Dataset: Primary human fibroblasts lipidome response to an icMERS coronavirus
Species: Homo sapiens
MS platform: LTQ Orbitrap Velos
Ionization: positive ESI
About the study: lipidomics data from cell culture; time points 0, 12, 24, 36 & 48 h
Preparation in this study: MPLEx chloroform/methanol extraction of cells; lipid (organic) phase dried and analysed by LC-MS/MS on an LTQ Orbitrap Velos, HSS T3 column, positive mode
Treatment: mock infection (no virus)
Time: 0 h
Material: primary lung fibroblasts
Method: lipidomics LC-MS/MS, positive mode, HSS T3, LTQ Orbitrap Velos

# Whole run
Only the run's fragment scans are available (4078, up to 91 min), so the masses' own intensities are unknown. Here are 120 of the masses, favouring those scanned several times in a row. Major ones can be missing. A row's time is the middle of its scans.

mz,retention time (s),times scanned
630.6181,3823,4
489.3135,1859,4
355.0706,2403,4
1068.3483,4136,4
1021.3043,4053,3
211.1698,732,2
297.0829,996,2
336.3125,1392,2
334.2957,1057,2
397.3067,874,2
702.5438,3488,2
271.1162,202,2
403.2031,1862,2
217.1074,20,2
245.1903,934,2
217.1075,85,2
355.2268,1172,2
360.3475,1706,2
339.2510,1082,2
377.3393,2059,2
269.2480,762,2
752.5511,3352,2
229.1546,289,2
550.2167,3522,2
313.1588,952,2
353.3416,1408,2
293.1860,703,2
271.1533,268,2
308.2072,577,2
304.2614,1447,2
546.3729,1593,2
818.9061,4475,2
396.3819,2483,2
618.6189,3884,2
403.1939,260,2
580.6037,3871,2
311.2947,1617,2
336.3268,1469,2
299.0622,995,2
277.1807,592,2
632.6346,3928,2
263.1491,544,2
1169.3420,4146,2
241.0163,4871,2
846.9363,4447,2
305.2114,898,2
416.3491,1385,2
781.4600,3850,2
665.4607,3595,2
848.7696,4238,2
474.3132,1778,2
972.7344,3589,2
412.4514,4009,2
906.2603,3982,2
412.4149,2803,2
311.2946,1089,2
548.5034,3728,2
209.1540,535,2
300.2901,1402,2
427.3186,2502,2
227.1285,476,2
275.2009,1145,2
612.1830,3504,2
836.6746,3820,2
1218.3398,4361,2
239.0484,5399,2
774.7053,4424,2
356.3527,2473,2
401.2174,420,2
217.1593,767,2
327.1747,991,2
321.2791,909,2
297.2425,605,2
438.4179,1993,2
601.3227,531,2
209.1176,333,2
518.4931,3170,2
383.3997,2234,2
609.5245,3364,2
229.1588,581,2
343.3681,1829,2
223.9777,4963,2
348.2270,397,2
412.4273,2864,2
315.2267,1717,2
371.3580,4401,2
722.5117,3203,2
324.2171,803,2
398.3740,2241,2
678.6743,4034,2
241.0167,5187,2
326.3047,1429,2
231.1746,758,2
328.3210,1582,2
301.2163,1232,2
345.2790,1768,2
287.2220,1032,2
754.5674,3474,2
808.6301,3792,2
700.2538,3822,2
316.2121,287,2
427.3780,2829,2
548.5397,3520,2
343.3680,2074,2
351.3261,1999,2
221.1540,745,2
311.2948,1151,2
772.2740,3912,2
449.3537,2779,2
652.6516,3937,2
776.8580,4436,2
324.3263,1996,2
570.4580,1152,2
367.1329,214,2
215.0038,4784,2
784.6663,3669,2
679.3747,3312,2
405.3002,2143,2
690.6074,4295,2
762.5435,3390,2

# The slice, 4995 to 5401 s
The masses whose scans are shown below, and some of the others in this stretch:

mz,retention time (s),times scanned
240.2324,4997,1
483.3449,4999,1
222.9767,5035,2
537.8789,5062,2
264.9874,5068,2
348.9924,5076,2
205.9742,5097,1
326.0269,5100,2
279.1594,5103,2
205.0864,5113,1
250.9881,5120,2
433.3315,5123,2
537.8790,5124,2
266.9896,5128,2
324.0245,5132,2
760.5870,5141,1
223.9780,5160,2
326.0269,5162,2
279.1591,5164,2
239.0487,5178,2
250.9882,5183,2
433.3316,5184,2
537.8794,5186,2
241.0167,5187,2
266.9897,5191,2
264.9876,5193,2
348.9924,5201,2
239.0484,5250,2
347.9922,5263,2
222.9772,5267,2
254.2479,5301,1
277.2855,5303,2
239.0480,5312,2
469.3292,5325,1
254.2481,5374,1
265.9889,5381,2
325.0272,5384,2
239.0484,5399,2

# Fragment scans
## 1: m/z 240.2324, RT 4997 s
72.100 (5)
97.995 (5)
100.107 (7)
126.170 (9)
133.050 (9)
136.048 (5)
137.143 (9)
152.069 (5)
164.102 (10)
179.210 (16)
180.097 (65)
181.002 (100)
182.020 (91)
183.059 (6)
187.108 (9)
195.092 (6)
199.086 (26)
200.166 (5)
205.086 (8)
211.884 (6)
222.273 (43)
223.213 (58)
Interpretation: Ion formula probably C15H30NO+. Much of the strong signal is not assigned to this ion.

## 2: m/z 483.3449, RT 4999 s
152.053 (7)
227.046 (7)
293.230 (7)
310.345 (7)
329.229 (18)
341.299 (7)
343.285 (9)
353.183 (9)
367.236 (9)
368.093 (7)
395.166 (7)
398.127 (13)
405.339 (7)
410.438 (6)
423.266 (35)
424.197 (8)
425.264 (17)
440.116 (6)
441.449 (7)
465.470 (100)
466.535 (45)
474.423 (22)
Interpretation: Ion formula probably C29H48NaO4+. Another ion of the same compound would help confirm this. Much of the strong signal is not assigned to this ion.

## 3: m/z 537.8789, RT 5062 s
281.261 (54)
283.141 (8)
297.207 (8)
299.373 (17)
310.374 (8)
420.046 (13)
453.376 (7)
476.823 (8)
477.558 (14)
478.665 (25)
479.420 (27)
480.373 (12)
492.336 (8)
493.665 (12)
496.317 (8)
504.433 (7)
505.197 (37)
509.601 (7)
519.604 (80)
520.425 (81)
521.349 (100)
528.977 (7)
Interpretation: Likely inorganic or metal-containing ion. This scan alone may not settle the call. (p = 0.78)

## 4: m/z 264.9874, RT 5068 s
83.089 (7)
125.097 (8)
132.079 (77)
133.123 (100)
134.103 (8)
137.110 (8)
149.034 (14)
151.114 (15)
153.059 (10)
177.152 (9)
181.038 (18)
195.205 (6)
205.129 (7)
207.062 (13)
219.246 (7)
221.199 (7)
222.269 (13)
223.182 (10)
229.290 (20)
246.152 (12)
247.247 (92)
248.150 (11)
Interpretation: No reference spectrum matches. No formula scored well.

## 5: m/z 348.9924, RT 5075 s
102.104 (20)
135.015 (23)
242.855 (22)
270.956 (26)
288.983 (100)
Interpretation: Likely inorganic or metal-containing ion. (p = 0.65)

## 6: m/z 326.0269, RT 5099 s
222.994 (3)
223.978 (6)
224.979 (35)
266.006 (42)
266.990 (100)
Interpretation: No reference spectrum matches. Candidate ion formulas, none certain: C12H12N3O4S2+ 0.77. If right, neutral C12H11N3O4S2, [M+H]+. Under C12H12N3O4S2+: peaks explained: 266.990 C10H7N2O3S2+, 266.006 C10H8N3O2S2+, 224.979 C8H5N2O2S2+. Neutral losses: C2H4O2 to 266.006.

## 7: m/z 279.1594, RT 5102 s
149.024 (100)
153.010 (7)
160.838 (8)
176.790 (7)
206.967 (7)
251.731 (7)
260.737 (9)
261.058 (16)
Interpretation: Likely formula C16H22O4 ([M+H]+, ion C16H23O4+). (p = 0.87). Likely class: Benzene and substituted derivatives.
Candidates for C16H22O4 [M+H]+, with the chance of each:
  Octyl hydrogen phthalate, CCCCCCCCOC(=O)c1ccccc1C(=O)O (29%)
  Dibutyl phthalate, CCCCOC(=O)c1ccccc1C(=O)OCCCC (6%)
  Diisobutyl phthalate, CC(C)COC(=O)c1ccccc1C(=O)OCC(C)C (6%)
  something else (59%)

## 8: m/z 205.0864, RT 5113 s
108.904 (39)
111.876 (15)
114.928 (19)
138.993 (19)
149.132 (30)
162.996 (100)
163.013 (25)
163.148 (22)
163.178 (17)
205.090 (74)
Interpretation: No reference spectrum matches. No formula scored well.

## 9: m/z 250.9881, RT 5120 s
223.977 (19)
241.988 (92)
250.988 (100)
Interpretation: Likely inorganic or metal-containing ion. (p = 0.80)

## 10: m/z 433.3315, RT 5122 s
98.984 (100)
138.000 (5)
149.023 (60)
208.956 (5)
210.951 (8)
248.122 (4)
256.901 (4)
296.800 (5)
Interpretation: Ion formula probably C27H45O4+. Much of the strong signal is not assigned to this ion.

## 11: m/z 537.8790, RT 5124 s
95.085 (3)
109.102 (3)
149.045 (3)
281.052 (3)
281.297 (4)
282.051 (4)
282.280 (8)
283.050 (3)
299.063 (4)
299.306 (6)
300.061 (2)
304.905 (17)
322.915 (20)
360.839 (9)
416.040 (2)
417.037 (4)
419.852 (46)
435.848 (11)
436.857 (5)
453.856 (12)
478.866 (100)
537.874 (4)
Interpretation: Likely inorganic or metal-containing ion. (p = 0.80)

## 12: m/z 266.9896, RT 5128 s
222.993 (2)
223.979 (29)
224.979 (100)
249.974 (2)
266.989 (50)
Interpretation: Likely inorganic or metal-containing ion. (p = 0.80)

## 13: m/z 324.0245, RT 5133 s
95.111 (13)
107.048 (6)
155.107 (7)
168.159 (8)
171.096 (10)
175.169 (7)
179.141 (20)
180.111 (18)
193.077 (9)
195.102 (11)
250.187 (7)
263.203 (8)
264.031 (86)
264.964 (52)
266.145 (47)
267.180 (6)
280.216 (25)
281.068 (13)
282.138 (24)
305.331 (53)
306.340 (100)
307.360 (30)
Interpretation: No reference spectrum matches. No formula scored well.

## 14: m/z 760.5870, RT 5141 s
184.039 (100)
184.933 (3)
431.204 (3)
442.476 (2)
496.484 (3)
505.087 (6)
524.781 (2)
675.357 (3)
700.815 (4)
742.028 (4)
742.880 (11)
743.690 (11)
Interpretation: Ion formula probably C42H83NO8P+. (p = 0.86)

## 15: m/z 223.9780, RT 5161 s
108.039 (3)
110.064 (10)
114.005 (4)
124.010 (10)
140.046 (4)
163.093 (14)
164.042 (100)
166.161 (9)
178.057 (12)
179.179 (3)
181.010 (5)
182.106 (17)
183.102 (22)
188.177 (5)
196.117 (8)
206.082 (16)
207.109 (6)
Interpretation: Likely inorganic or metal-containing ion. This scan alone may not settle the call. (p = 0.78)

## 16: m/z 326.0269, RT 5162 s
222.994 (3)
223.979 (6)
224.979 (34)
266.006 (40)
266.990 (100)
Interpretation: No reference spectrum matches. Candidate ion formulas, none certain: C12H12N3O4S2+ 0.69; C14H7F3NO5+ 0.30. If right, neutral C12H11N3O4S2, [M+H]+. Neutral losses: C2H4O2 to 266.006.

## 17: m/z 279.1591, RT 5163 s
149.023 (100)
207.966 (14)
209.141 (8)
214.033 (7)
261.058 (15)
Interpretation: Likely formula C16H22O4 ([M+H]+, ion C16H23O4+). (p = 0.78).
Candidates for C16H22O4 [M+H]+, with the chance of each:
  Octyl hydrogen phthalate, CCCCCCCCOC(=O)c1ccccc1C(=O)O (28%)
  Diisobutyl phthalate, CC(C)COC(=O)c1ccccc1C(=O)OCC(C)C (7%)
  Dibutyl phthalate, CCCCOC(=O)c1ccccc1C(=O)OCCCC (7%)
  2-Methyl butyl propyl phthalate, CCCOC(=O)c1ccccc1C(=O)OCC(C)CC (3%)
  something else (55%)

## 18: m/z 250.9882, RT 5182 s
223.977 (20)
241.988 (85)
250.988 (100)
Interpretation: Likely inorganic or metal-containing ion. (p = 0.80)

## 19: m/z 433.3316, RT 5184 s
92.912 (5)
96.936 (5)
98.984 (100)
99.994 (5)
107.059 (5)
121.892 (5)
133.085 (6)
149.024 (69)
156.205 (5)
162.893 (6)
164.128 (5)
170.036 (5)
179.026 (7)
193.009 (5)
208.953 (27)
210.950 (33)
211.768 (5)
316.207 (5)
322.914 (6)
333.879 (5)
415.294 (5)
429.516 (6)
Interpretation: Ion formula probably C27H45O4+. Much of the strong signal is not assigned to this ion.

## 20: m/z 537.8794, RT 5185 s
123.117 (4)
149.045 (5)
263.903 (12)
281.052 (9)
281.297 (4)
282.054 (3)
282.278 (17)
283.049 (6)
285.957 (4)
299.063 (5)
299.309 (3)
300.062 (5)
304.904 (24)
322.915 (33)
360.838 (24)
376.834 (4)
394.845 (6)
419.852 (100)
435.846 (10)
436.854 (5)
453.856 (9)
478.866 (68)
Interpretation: Likely inorganic or metal-containing ion. (p = 0.80)

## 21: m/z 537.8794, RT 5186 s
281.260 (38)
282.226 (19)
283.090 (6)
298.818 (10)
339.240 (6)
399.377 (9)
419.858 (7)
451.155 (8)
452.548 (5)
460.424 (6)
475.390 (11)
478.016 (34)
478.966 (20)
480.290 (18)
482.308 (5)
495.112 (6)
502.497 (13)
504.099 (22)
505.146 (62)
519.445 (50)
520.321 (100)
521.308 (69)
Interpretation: Likely inorganic or metal-containing ion. This scan alone may not settle the call. (p = 0.78)

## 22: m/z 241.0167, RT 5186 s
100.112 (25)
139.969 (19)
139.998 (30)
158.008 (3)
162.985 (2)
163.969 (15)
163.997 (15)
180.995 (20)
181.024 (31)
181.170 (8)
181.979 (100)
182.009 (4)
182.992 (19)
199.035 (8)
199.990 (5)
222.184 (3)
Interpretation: Probably not a sample metabolite as such: calcium adduct ion, CaC4H13N2O5S+. (p = 0.69)

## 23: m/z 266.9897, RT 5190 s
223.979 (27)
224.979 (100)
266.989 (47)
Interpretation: Likely inorganic or metal-containing ion. (p = 0.80)

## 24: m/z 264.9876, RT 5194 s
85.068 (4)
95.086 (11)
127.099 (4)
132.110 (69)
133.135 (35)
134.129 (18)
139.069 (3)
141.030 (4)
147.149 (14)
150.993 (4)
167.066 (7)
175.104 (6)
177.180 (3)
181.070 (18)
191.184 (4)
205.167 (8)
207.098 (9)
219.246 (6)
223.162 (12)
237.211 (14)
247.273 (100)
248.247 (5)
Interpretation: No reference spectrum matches. No formula scored well.

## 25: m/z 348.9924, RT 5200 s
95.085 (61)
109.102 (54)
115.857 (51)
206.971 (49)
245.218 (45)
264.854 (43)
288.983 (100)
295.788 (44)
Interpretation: Likely inorganic or metal-containing ion. (p = 0.65)

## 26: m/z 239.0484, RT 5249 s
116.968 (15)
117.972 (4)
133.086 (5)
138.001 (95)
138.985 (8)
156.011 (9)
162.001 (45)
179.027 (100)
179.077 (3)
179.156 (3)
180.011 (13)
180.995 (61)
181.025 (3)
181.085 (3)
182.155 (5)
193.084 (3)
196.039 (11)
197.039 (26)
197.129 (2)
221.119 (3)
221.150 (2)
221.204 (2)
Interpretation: Fragments: 179.027 C8H7N2OS+, 138.001 C6H4NOS+. Level 4: C10H10N2O3S | [M+H]+.

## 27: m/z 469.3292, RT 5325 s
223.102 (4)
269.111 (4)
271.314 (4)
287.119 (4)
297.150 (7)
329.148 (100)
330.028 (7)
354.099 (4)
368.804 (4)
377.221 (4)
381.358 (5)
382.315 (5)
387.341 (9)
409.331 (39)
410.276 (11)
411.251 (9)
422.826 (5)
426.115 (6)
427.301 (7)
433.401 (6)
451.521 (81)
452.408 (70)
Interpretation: Ion formula probably C28H46NaO4+. Another ion of the same compound would help confirm this.

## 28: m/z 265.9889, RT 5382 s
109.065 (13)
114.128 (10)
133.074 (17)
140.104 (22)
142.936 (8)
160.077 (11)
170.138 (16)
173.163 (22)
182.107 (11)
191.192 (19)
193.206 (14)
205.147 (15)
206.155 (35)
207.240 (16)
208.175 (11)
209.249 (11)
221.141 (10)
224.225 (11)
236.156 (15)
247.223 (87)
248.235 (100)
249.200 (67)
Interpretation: Likely inorganic or metal-containing ion. This scan alone may not settle the call. (p = 0.78)

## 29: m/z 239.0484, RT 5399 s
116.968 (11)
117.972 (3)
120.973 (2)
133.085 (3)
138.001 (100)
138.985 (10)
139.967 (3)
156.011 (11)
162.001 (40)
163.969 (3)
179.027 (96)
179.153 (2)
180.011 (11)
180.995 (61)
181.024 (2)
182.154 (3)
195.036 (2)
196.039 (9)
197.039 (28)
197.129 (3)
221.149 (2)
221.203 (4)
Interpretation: C10H11N2O3S+ fits the precursor's mass; [M+H]+ of C10H10N2O3S. Structure not assigned.

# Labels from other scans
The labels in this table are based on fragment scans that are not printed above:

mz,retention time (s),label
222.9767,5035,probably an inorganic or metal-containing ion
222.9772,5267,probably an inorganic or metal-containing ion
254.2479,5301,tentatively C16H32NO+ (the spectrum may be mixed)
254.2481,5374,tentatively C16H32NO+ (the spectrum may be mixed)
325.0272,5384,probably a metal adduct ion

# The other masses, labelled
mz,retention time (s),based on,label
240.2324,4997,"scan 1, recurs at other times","tentatively C15H30NO+ (the spectrum may be mixed) (perhaps background, or a peak's tail)"
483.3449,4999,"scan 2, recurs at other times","tentatively C29H48NaO4+ (the spectrum may be mixed) (perhaps background, or a peak's tail)"
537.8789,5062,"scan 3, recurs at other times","probably an inorganic or metal-containing ion (perhaps background, or a peak's tail)"
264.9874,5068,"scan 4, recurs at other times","not assigned (perhaps background, or a peak's tail)"
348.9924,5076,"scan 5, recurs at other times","probably an inorganic or metal-containing ion (perhaps background, or a peak's tail)"
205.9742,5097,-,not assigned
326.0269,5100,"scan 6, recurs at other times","not assigned (perhaps background, or a peak's tail)"
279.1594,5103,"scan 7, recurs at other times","probably C16H22O4 [M+H]+ (perhaps background, or a peak's tail)"
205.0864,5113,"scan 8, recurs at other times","not assigned (perhaps background, or a peak's tail)"
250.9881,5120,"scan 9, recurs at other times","probably an inorganic or metal-containing ion (perhaps background, or a peak's tail)"
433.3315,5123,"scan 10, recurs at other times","tentatively C27H45O4+ (the spectrum may be mixed) (perhaps background, or a peak's tail)"
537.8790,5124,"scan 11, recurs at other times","probably an inorganic or metal-containing ion (perhaps background, or a peak's tail)"
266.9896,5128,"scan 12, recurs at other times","probably an inorganic or metal-containing ion (perhaps background, or a peak's tail)"
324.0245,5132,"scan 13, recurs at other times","not assigned (perhaps background, or a peak's tail)"
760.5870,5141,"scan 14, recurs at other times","tentatively C42H83NO8P+ (perhaps background, or a peak's tail)"
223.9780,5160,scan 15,probably an inorganic or metal-containing ion
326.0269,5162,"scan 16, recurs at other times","not assigned (perhaps background, or a peak's tail)"
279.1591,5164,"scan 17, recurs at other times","probably C16H22O4 [M+H]+ (perhaps background, or a peak's tail)"
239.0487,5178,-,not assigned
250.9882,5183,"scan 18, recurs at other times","probably an inorganic or metal-containing ion (perhaps background, or a peak's tail)"
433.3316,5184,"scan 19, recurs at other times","tentatively C27H45O4+ (the spectrum may be mixed) (perhaps background, or a peak's tail)"
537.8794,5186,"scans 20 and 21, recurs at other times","probably an inorganic or metal-containing ion (perhaps background, or a peak's tail)"
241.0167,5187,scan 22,probably a calcium adduct ion
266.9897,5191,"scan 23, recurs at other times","probably an inorganic or metal-containing ion (perhaps background, or a peak's tail)"
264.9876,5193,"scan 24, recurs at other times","not assigned (perhaps background, or a peak's tail)"
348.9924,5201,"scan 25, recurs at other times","probably an inorganic or metal-containing ion (perhaps background, or a peak's tail)"
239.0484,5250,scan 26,probably C10H10N2O3S [M+H]+
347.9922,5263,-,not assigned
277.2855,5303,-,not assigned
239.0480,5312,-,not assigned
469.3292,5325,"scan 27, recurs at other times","tentatively C28H46NaO4+ (perhaps background, or a peak's tail)"
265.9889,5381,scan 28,probably an inorganic or metal-containing ion
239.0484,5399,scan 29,probably C10H10N2O3S [M+H]+